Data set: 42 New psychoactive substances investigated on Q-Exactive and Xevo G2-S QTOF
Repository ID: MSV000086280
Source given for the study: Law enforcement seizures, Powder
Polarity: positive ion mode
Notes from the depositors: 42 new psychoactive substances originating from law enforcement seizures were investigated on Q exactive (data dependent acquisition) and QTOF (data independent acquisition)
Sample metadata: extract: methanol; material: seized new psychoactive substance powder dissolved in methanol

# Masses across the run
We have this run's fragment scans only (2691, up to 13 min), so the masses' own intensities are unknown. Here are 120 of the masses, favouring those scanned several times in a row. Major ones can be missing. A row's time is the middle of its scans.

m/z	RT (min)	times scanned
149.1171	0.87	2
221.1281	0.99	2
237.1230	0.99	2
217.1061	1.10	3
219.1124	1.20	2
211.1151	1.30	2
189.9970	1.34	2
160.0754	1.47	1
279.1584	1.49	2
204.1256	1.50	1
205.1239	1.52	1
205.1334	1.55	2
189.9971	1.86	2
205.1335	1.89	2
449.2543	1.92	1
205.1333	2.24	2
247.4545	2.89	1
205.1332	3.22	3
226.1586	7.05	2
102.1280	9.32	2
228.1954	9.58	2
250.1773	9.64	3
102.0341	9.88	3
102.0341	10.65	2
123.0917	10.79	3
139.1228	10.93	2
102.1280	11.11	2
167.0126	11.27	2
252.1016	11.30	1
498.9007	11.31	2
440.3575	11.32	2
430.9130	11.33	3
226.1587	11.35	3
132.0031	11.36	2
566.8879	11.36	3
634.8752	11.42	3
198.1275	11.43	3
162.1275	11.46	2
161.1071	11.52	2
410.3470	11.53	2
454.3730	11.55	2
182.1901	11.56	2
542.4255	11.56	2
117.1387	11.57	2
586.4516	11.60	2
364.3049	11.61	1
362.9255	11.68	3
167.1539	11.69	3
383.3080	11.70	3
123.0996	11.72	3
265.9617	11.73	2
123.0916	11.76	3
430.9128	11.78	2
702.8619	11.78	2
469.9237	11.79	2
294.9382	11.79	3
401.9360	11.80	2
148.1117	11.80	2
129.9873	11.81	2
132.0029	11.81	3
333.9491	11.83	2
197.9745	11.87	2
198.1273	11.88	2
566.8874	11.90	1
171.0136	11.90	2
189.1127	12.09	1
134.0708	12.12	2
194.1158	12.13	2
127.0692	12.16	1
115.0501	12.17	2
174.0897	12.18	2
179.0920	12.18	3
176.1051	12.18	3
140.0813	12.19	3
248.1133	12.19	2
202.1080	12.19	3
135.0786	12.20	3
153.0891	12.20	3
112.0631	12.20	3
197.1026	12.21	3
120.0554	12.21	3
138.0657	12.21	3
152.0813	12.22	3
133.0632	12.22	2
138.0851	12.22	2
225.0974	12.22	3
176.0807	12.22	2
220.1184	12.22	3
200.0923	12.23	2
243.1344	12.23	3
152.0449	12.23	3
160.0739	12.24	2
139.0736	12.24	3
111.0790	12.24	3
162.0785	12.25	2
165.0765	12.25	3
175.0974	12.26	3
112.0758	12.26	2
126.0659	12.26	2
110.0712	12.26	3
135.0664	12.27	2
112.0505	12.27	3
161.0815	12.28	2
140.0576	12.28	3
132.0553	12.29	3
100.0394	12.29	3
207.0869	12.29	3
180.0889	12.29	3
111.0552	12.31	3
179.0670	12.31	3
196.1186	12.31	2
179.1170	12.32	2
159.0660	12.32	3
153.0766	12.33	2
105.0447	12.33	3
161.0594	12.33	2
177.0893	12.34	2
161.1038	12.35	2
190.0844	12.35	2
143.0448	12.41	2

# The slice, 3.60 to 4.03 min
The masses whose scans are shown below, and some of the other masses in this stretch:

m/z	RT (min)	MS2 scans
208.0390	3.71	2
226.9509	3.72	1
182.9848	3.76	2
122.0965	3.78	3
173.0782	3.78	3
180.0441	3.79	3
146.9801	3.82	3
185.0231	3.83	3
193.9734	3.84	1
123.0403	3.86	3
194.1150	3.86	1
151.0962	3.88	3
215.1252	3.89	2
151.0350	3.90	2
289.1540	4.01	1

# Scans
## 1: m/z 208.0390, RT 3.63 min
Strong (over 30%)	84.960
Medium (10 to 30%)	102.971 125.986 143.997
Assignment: Reads as calcium adduct ion (CaC7H10N3O2+).

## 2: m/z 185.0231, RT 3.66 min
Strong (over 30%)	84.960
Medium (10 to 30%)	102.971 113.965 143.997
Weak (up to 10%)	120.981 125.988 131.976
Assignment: Reads as calcium adduct ion (CaC6H8N3Na+).

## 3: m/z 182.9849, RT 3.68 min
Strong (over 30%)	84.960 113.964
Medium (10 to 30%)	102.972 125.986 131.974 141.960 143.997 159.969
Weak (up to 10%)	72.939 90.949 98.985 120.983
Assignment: Likely inorganic or metal-containing ion.

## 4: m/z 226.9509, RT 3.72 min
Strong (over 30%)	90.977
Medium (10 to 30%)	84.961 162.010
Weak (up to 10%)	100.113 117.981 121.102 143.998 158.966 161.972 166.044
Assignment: Likely salt cluster ion.

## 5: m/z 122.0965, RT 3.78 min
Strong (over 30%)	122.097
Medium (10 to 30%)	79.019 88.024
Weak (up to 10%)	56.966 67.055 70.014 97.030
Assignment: Best ion formula, uncertain: C8H12N+.

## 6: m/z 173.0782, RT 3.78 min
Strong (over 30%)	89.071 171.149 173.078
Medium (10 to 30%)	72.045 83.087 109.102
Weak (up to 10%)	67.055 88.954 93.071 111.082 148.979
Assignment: Best ion formula, uncertain: C6H14NaO4+. The call may need more than this one scan. Much of the strong signal is not assigned to this ion.

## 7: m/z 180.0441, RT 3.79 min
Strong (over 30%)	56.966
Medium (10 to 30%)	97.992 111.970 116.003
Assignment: Reads as calcium adduct ion (CaC6H10N3O+).

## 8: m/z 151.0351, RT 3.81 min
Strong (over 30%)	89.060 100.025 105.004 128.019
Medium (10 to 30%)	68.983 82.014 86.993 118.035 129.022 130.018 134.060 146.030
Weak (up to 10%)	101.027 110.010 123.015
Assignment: Reads as magnesium adduct ion (MgC5H7N2O2+).

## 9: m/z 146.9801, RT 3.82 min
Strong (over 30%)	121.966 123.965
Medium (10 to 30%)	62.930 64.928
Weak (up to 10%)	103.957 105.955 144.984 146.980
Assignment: Likely inorganic or metal-containing ion.

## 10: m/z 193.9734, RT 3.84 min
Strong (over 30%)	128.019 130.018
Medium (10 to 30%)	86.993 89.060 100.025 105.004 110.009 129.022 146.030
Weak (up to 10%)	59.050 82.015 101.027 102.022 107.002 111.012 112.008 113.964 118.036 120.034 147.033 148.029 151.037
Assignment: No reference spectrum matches. Formula: undetermined.

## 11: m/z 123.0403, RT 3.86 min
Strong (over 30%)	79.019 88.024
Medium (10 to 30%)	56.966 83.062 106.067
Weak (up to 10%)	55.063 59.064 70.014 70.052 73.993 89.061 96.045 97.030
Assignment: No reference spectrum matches. Formula: undetermined.

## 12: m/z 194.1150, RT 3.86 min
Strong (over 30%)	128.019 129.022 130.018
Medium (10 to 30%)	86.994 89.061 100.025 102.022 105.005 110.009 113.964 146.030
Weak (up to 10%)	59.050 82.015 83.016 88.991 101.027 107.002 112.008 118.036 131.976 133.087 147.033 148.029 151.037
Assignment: Best ion formula, uncertain: C11H16NO2+. Much of the strong signal is not assigned to this ion.

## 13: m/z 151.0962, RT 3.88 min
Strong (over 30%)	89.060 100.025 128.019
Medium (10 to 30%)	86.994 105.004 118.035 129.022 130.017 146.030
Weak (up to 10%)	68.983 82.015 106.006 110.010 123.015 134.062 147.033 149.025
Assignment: Ion formula C6H15O4+; adduct and structure open. Much of the strong signal is not assigned to this ion.

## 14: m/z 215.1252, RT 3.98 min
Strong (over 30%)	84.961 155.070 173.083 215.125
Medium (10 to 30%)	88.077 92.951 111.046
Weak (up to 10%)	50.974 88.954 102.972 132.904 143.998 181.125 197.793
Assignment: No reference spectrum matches. Formula: undetermined.

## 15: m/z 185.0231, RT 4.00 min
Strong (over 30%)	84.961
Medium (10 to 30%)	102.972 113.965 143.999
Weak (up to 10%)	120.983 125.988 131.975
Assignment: Reads as calcium adduct ion (CaC6H8N3Na+).

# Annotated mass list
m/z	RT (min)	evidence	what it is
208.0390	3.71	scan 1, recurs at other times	probably a calcium adduct ion (perhaps background, or a peak's tail)
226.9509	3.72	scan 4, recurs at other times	probably a salt cluster ion (perhaps background, or a peak's tail)
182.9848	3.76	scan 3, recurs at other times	probably an inorganic or metal-containing ion (perhaps background, or a peak's tail)
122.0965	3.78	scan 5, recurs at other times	tentatively C8H12N+ (perhaps background, or a peak's tail)
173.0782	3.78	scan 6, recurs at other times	tentatively C6H14NaO4+ (the spectrum may be mixed) (perhaps background, or a peak's tail)
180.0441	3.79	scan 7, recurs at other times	probably a calcium adduct ion (perhaps background, or a peak's tail)
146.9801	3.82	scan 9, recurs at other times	probably an inorganic or metal-containing ion (perhaps background, or a peak's tail)
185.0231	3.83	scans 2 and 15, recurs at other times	probably a calcium adduct ion (perhaps background, or a peak's tail)
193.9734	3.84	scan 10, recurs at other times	unknown (perhaps background, or a peak's tail)
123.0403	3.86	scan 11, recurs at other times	unknown (perhaps background, or a peak's tail)
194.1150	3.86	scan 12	tentatively C11H16NO2+ (the spectrum may be mixed)
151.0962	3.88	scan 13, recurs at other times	probably C6H15O4+ (the spectrum may be mixed) (perhaps background, or a peak's tail)
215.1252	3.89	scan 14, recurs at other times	unknown (perhaps background, or a peak's tail)
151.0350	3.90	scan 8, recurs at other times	probably a magnesium adduct ion (perhaps background, or a peak's tail)
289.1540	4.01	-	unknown